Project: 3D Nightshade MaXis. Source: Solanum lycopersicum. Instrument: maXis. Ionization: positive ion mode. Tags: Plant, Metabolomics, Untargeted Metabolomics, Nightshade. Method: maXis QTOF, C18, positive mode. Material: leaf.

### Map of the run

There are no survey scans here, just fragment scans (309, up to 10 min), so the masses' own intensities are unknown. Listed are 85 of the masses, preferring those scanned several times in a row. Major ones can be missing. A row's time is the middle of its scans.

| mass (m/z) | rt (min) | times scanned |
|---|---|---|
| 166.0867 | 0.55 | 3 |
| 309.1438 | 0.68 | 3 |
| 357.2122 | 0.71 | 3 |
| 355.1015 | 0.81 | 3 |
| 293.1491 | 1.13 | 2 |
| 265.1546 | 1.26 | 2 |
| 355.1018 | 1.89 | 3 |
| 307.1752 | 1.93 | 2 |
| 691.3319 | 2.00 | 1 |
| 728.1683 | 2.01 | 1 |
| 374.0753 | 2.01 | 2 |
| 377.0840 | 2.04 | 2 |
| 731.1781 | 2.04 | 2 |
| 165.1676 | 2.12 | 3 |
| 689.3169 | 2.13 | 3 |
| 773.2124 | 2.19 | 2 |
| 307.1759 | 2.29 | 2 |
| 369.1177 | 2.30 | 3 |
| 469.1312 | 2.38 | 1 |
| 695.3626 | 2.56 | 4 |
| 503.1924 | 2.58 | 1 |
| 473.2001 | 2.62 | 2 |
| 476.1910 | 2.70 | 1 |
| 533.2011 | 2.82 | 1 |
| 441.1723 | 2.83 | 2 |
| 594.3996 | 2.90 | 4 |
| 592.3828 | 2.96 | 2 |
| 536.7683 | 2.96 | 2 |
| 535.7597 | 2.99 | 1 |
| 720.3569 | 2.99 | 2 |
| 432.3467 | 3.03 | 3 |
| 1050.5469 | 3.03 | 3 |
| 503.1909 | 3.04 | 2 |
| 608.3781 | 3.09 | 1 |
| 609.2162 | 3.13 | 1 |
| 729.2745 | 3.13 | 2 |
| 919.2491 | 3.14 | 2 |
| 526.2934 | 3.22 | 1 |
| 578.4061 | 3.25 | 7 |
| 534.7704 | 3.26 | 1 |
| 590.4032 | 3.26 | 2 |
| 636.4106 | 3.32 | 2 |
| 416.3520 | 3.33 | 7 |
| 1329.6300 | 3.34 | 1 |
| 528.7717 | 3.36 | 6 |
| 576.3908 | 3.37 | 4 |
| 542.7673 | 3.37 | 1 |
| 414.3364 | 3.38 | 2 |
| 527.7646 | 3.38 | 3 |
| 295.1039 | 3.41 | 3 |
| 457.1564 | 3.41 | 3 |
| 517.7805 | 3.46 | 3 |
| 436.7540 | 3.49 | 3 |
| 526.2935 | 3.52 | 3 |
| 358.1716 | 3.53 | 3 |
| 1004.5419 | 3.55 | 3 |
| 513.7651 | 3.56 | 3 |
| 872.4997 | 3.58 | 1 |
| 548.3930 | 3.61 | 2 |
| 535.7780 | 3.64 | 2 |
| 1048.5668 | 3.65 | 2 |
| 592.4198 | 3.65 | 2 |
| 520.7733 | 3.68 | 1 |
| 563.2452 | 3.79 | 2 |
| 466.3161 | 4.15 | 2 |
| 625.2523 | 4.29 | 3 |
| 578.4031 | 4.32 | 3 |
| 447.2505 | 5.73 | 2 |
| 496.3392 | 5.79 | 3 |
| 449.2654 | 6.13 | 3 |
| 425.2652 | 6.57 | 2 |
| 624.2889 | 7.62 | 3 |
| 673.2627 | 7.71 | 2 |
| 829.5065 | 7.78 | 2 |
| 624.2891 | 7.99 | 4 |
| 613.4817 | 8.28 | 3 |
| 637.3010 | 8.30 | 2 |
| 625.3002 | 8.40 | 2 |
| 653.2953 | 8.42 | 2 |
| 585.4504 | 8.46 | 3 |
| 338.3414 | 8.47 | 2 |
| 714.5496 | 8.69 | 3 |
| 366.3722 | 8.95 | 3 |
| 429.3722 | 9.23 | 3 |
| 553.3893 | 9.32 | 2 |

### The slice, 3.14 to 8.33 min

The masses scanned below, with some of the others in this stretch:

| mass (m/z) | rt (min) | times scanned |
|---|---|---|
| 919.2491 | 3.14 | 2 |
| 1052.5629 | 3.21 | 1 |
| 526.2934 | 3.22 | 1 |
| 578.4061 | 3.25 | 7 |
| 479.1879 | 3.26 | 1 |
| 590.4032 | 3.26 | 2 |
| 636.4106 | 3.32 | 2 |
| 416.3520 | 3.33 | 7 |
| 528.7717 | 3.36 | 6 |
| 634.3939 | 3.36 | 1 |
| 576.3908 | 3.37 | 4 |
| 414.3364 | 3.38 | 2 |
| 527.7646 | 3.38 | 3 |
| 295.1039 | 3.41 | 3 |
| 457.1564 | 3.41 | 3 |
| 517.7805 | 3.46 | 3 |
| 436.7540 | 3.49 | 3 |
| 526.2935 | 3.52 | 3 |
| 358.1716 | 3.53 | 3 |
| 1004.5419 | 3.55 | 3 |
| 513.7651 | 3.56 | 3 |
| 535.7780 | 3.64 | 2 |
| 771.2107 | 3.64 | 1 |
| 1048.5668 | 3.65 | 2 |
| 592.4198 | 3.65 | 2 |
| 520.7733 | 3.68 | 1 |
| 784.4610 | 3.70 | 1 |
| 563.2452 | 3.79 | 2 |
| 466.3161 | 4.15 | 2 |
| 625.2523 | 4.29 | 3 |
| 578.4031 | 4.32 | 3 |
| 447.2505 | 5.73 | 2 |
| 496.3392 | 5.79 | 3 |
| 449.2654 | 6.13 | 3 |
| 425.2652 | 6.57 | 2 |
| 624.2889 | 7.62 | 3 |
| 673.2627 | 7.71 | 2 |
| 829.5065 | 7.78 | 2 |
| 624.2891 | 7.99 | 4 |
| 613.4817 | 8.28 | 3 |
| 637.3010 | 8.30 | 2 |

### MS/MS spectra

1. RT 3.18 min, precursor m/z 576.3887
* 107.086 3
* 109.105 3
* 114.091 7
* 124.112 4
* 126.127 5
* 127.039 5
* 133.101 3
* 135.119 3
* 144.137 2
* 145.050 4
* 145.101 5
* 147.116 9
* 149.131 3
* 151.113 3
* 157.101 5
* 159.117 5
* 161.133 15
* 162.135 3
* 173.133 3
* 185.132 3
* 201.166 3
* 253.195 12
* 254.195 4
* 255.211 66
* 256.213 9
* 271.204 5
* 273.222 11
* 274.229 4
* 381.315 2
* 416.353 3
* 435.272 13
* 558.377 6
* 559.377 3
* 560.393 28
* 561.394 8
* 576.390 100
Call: Tentatively 3beta-{O-glucopyranosyloxy}-22alphaN-spirosol-5-ene, CC1CCC2(NC1)OC1CC3C4CC=C5CC(OC6OC(CO)C(O)C(O)C6O)CCC5(C)C4CCC3(C)C1C2C or a related isomer (C33H53NO7, [M+H]+).
Assigned peaks:
576.390 = C33H54NO7+ (precursor)
558.377 = C33H52NO6+ (loss of H2O)
416.353 = C27H46NO2+
273.222 = C19H29O+
255.211 = C19H27+
253.195 = C19H25+
173.133 = C13H17+
161.133 = C12H17+
159.117 = C12H15+
157.101 = C12H13+
147.116 = C11H15+
145.101 = C11H13+
145.050 = C6H9O4+
127.039 = C6H7O3+
126.127 = C8H16N+
124.112 = C8H14N+
114.091 = C6H12NO+
107.086 = C8H11+

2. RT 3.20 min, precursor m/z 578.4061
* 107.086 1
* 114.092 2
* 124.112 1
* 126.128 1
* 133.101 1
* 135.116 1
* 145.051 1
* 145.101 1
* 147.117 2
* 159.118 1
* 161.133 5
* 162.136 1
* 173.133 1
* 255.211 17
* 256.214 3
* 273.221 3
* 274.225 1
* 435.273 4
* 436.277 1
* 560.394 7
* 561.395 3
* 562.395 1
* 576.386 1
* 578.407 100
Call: [M+H]+ of C33H55NO7; probably CC1CCC2(NC1)OC1CC3C4CCC5CC(OC6OC(CO)C(O)C(O)C6O)CCC5(C)C4CCC3(C)C1C2C or a near isomer. Likely class: Steroids and steroid derivatives.
Assigned peaks:
578.407 = C33H56NO7+ (precursor)
560.394 = C33H54NO6+ (loss of H2O)
273.221 = C19H29O+
255.211 = C19H27+
161.133 = C12H17+
159.118 = C12H15+
147.117 = C11H15+
145.101 = C11H13+
126.128 = C8H16N+
124.112 = C8H14N+
114.092 = C6H12NO+

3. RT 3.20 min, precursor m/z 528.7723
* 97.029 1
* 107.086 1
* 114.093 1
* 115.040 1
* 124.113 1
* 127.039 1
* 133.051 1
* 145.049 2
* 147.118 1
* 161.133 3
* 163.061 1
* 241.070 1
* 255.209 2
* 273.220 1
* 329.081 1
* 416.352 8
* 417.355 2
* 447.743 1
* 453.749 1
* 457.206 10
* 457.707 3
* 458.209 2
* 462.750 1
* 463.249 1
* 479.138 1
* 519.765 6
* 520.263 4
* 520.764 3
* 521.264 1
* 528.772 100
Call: Low-mass fragments fit 161.133 C12H17+, 127.039 C6H7O3+, 124.113 C8H14N+, 107.086 C8H11+. No confident formula. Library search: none.

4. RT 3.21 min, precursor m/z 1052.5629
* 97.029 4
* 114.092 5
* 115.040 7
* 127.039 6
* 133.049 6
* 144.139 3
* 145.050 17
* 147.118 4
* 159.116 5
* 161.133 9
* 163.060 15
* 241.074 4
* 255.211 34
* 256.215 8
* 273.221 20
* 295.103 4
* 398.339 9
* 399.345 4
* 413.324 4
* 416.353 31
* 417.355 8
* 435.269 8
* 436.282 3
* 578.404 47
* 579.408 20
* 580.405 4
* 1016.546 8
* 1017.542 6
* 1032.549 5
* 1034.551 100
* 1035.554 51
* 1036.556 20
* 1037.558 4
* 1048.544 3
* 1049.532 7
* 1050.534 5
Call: Ion formula C50H86NO22+; adduct and structure open. Likely class: Steroids and steroid derivatives.
Assigned peaks:
1034.551 = C50H84NO21+ (loss of H2O)
1016.546 = C50H82NO20+ (loss of 2 H2O)
435.269 = C32H35O+
416.353 = C27H46NO2+
273.221 = C19H29O+
255.211 = C19H27+
163.060 = C6H11O5+
161.133 = C12H17+
159.116 = C12H15+
145.050 = C6H9O4+
127.039 = C6H7O3+
115.040 = C5H7O3+
114.092 = C6H12NO+

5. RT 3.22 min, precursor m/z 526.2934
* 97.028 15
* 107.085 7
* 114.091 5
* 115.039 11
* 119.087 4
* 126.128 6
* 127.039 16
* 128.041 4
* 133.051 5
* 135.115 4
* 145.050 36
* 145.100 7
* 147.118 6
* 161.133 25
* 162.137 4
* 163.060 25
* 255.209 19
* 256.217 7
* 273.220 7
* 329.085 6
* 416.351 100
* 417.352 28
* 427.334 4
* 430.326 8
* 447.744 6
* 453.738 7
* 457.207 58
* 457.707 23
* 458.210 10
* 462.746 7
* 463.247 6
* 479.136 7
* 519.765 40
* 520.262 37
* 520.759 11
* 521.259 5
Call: Low-mass fragments fit 161.133 C12H17+, 147.118 C11H15+, 126.128 C8H16N+, 115.039 C5H7O3+, 107.085 C8H11+. No confident formula. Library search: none.

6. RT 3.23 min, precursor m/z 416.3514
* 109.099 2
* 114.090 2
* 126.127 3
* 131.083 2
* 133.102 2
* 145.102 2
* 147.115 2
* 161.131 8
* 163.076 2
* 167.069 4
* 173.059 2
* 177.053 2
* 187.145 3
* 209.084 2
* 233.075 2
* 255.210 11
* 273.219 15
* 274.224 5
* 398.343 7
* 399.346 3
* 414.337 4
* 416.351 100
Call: Ion formula C27H46NO2+; adduct and structure open. This scan alone may not settle the call.

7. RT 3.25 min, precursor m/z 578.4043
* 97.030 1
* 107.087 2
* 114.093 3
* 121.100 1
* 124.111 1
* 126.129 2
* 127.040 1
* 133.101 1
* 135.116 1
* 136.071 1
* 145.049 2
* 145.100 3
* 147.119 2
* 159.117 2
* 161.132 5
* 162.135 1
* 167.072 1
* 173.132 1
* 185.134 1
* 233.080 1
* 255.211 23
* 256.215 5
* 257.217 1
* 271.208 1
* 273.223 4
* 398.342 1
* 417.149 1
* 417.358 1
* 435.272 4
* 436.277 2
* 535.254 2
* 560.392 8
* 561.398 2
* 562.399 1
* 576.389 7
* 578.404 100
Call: Ion formula C33H56NO7+; adduct and structure open. Likely class: Steroids and steroid derivatives. This scan alone may not settle the call.
Assigned peaks:
578.404 = C33H56NO7+ (precursor)
398.342 = C27H44NO+
273.223 = C19H29O+
255.211 = C19H27+
161.132 = C12H17+
159.117 = C12H15+
133.101 = C10H13+
126.129 = C8H16N+

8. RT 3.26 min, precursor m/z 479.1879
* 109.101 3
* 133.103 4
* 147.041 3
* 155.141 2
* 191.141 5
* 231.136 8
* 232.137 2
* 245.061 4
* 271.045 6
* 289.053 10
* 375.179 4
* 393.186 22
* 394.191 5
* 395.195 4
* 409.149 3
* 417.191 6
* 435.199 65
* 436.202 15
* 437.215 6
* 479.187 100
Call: Likely formula C22H32O10 ([M+Na]+, ion C22H32NaO10+).
Structure candidates for C22H32O10 [M+Na]+, most likely first:
CC1=CC(=O)CC(C)(C)C1C=CC(C)OC1OC(COC(=O)CC(=O)O)C(O)C(O)C1O (in silico) (0.19)
not listed (0.81)
Assigned peaks:
479.187 = C22H32NaO10+ (precursor)
435.199 = C21H32NaO8+ (loss of CO2)
417.191 = C21H30NaO7+ (loss of CH2O3)
375.179 = C19H28NaO6+
289.053 = C9H14NaO9+
271.045 = C11H11O8+
245.061 = C17H9O2+
231.136 = C13H20NaO2+
191.141 = C11H20NaO+
109.101 = C8H13+

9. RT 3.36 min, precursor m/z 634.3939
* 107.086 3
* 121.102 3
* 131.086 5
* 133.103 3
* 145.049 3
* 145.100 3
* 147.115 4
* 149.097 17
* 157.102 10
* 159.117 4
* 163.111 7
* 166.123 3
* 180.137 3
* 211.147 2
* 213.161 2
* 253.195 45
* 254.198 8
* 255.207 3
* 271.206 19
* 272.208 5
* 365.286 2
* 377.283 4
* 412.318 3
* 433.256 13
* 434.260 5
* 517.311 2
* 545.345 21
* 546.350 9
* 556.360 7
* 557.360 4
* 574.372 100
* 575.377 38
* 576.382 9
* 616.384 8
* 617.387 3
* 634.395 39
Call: Likely formula C35H55NO9 ([M+H]+, ion C35H56NO9+).
Structure candidates for C35H55NO9 [M+H]+, most likely first:
CC(=O)OC1CC(C)CNC12OC1CC3C4CC=C5CC(OC6OC(CO)C(O)C(O)C6O)CCC5(C)C4CCC3(C)C1C2C (in silico) (0.19)
not listed (0.81)
Assigned peaks:
634.395 = C35H56NO9+ (precursor)
616.384 = C35H54NO8+ (loss of H2O)
574.372 = C33H52NO7+ (loss of C2H4O2)
271.206 = C19H27O+
253.195 = C19H25+
159.117 = C12H15+
157.102 = C12H13+
149.097 = C10H13O+
131.086 = C10H11+

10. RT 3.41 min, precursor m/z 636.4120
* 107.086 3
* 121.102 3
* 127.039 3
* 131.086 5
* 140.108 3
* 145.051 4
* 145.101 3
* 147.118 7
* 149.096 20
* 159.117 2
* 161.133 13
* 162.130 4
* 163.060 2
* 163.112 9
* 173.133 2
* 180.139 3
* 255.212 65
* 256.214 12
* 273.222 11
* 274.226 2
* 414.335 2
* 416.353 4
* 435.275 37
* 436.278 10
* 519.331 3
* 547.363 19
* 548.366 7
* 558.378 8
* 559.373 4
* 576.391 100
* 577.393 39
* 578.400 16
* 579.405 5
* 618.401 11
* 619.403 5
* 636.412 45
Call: Likely formula C35H57NO9 ([M+H]+, ion C35H58NO9+). Likely class: Steroids and steroid derivatives.
Structure candidates for C35H57NO9 [M+H]+, most likely first:
CC(=O)OC1CC(C)CNC12OC1CC3C4CCC5CC(OC6OC(CO)C(O)C(O)C6O)CCC5(C)C4CCC3(C)C1C2C (in silico) (0.19)
not listed (0.81)
Assigned peaks:
636.412 = C35H58NO9+ (precursor)
618.401 = C35H56NO8+ (loss of H2O)
576.391 = C33H54NO7+ (loss of C2H4O2)
558.378 = C33H52NO6+ (loss of C2H6O3)
547.363 = C32H51O7+ (loss of C3H7NO2)
435.275 = C25H39O6+
273.222 = C19H29O+
255.212 = C19H27+
163.112 = C11H15O+
161.133 = C12H17+
149.096 = C10H13O+
147.118 = C11H15+
131.086 = C10H11+

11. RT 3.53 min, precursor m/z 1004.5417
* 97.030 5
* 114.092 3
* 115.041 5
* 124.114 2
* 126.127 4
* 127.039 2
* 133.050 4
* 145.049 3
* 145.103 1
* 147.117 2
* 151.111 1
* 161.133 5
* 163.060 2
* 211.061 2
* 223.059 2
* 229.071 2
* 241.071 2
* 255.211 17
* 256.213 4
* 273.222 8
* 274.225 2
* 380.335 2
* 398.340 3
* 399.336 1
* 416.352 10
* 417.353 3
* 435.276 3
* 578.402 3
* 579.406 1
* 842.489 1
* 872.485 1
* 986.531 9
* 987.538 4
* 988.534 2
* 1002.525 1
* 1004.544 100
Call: Likely formula C49H81NO20 ([M+H]+, ion C49H82NO20+). Likely class: Steroids and steroid derivatives.
Assigned peaks:
1004.544 = C49H82NO20+ (precursor)
987.538 = C49H81NO19+•
986.531 = C49H80NO19+ (loss of H2O)
435.276 = C25H39O6+
416.352 = C27H46NO2+
273.222 = C19H29O+
255.211 = C19H27+
241.071 = C11H13O6+
229.071 = C10H13O6+
211.061 = C10H11O5+
163.060 = C6H11O5+
161.133 = C12H17+
147.117 = C11H15+
145.049 = C6H9O4+
133.050 = C5H9O4+
127.039 = C6H7O3+
126.127 = C8H16N+
114.092 = C6H12NO+
97.030 = C5H5O2+

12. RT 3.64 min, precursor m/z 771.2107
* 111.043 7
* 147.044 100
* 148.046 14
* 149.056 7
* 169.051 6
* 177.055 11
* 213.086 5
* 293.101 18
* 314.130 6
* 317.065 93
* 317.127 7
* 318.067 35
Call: Ion formula C37H39O18+; adduct and structure open. Likely class: Flavonoids.
Assigned peaks:
317.065 = C16H13O7+
177.055 = C10H9O3+
147.044 = C9H7O2+
111.043 = C6H7O2+

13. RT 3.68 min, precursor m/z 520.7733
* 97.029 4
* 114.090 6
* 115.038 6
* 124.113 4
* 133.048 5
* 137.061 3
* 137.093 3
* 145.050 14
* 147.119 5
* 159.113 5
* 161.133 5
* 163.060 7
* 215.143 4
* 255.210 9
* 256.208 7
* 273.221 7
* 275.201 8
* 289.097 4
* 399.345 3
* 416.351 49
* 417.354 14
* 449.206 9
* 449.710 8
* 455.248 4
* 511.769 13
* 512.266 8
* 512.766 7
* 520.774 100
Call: Low-mass fragments fit 161.133 C12H17+, 97.029 C5H5O2+. No confident formula. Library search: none.

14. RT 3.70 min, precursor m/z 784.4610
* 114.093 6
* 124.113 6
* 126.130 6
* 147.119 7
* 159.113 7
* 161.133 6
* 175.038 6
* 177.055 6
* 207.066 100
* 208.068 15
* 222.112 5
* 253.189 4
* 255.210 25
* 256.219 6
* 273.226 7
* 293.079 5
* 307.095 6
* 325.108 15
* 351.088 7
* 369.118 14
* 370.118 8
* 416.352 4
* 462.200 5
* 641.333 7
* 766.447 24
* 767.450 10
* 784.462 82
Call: Ion formula C44H66NO11+; adduct and structure open.
Assigned peaks:
784.462 = C44H66NO11+ (precursor)
641.333 = C36H49O10+
369.118 = C17H21O9+
351.088 = C20H15O6+
325.108 = C19H17O5+
255.210 = C19H27+
222.112 = C12H16NO3+
207.066 = C11H11O4+
177.055 = C10H9O3+
175.038 = C10H7O3+
161.133 = C12H17+
124.113 = C8H14N+

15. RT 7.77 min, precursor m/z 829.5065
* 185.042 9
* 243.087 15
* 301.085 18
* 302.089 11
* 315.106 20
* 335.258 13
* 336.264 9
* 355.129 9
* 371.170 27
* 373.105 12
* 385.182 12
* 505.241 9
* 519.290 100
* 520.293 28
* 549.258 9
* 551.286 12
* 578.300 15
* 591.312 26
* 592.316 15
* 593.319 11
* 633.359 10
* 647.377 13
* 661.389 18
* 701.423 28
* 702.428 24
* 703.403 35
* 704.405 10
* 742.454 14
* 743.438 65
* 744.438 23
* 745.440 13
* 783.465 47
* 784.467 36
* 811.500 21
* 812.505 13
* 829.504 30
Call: Losses from the precursor: H2O to 811.500, C2H6O to 783.465. No confident formula. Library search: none.

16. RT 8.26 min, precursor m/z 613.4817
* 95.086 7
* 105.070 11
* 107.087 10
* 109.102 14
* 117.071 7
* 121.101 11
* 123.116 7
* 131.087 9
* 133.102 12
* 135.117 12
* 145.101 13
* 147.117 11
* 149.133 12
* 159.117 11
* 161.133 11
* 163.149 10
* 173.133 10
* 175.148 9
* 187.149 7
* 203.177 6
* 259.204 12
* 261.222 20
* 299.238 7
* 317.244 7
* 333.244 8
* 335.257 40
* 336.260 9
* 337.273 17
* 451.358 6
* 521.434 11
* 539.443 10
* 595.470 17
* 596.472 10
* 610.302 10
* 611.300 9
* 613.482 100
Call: Likely formula C39H64O5 ([M+H]+, ion C39H65O5+). Likely class: Glycerolipids.
Assigned peaks:
613.482 = C39H65O5+ (precursor)
521.434 = C36H57O2+ (loss of C3H8O3)
451.358 = C31H47O2+
337.273 = C21H37O3+
335.257 = C21H35O3+
333.244 = C21H33O3+
299.238 = C21H31O+
261.222 = C18H29O+
187.149 = C14H19+
175.148 = C13H19+
173.133 = C13H17+
163.149 = C12H19+
161.133 = C12H17+
159.117 = C12H15+
149.133 = C11H17+
147.117 = C11H15+
145.101 = C11H13+
135.117 = C10H15+
133.102 = C10H13+
131.087 = C10H11+
121.101 = C9H13+
117.071 = C9H9+
109.102 = C8H13+
105.070 = C8H9+
95.086 = C7H11+

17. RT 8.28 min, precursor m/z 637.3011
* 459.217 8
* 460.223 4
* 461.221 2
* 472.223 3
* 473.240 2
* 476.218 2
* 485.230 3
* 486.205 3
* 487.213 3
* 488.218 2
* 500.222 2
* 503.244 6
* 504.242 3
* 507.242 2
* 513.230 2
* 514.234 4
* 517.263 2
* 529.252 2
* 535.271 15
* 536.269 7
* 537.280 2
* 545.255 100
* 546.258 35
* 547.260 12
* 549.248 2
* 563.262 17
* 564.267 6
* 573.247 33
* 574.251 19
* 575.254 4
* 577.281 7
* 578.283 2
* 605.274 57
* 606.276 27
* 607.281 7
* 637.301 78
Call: Likely formula C37H40N4O6 ([M+H]+, ion C37H41N4O6+).

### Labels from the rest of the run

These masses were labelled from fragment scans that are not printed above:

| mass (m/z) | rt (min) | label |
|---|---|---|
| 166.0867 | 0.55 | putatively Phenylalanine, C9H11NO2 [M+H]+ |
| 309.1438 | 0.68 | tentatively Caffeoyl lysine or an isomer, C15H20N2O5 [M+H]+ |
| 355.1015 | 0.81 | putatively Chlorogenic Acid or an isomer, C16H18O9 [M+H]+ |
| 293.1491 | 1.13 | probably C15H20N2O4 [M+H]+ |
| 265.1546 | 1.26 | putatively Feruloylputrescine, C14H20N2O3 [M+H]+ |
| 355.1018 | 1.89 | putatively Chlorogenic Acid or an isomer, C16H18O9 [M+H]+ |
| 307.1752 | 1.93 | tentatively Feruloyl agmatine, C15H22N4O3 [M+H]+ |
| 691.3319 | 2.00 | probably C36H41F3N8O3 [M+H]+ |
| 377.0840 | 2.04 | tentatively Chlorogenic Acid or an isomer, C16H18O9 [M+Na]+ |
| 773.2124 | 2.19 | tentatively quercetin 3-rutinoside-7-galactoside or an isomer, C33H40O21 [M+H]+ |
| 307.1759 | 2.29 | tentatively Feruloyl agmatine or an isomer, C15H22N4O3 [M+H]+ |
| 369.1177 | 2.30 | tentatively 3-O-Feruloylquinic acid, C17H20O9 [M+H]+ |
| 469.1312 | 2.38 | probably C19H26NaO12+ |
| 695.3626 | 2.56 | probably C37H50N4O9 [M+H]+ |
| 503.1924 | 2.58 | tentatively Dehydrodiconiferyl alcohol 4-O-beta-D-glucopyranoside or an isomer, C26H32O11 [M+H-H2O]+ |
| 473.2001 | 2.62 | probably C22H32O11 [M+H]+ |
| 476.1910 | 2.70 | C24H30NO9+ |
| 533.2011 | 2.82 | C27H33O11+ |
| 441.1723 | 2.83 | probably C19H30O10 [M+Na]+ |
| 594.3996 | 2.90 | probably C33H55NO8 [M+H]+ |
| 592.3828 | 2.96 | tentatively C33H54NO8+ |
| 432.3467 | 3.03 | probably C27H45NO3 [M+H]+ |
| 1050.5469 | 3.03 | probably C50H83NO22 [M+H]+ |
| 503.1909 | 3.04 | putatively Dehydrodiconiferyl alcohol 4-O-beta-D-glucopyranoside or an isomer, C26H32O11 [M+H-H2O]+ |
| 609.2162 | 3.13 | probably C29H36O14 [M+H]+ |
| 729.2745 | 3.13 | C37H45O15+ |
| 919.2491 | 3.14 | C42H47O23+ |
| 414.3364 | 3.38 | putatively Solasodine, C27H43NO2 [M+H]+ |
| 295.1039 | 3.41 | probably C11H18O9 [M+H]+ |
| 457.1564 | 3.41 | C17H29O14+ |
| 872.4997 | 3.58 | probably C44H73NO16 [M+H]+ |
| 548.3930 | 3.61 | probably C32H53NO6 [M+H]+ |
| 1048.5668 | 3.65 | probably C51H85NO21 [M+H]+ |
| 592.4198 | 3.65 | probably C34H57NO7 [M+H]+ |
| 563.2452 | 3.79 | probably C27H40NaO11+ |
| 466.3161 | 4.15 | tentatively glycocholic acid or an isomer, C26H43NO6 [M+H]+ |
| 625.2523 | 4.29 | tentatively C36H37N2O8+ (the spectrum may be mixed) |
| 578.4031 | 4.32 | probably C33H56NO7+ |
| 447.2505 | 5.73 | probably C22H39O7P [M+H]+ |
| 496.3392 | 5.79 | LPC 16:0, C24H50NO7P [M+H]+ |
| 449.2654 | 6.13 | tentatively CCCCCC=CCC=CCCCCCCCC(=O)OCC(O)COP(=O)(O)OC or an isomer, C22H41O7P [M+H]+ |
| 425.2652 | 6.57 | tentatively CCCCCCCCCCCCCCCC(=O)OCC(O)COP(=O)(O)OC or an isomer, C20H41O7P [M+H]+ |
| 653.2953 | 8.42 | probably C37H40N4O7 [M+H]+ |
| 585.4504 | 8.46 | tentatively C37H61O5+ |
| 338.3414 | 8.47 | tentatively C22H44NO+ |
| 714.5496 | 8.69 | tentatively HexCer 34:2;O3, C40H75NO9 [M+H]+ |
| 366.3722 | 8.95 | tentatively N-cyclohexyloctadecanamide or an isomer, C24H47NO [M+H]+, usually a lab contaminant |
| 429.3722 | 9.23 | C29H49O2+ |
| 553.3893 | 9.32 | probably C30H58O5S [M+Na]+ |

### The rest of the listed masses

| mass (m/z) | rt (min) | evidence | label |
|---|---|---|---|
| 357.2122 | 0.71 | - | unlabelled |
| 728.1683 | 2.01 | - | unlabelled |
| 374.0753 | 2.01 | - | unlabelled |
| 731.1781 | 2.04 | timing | probably [2M+Na]+ of the molecule that gives 377.0840 (tentatively Chlorogenic Acid or an isomer) |
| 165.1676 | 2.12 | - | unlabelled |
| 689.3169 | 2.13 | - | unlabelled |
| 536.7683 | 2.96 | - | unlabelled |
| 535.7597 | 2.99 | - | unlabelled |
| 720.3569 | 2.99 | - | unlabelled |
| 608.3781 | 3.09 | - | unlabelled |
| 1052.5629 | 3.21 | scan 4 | C50H86NO22+ |
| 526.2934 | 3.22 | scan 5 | unlabelled |
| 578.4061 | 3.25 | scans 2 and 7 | likely CC1CCC2(NC1)OC1CC3C4CCC5CC(OC6OC(CO)C(O)C(O)C6O)CCC5(C)C4CCC3(C)C1C2C or an isomer, C33H55NO7 [M+H]+ |
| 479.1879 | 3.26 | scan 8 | probably C22H32O10 [M+Na]+ |
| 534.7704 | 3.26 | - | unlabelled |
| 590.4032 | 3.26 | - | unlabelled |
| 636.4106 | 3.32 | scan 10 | probably C35H57NO9 [M+H]+ |
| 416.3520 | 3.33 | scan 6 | probably C27H46NO2+ |
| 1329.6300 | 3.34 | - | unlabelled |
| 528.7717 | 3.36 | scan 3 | unlabelled |
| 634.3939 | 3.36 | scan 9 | probably C35H55NO9 [M+H]+ |
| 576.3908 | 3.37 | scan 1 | tentatively 3beta-{O-glucopyranosyloxy}-22alphaN-spirosol-5-ene or an isomer, C33H53NO7 [M+H]+ |
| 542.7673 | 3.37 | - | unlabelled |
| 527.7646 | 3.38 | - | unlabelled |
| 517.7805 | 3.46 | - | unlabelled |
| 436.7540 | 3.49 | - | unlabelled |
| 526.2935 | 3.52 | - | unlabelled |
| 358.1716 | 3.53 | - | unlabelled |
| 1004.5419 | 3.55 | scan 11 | probably C49H81NO20 [M+H]+ |
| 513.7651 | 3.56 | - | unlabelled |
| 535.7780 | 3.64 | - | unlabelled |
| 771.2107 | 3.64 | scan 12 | C37H39O18+ |
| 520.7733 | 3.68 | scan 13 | unlabelled |
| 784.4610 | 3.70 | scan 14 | C44H66NO11+ |
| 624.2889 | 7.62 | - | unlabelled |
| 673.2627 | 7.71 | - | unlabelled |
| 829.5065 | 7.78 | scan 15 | unlabelled |
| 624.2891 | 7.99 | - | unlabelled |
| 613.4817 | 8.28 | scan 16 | probably C39H64O5 [M+H]+ |
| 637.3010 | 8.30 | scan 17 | probably C37H40N4O6 [M+H]+ |
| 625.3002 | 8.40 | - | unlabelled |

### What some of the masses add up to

- At 2.04 min, 2 masses probably come from one molecule, tentatively Chlorogenic Acid or an isomer (C16H18O9): 377.0840 [M+Na]+ and 731.1781 [2M+Na]+.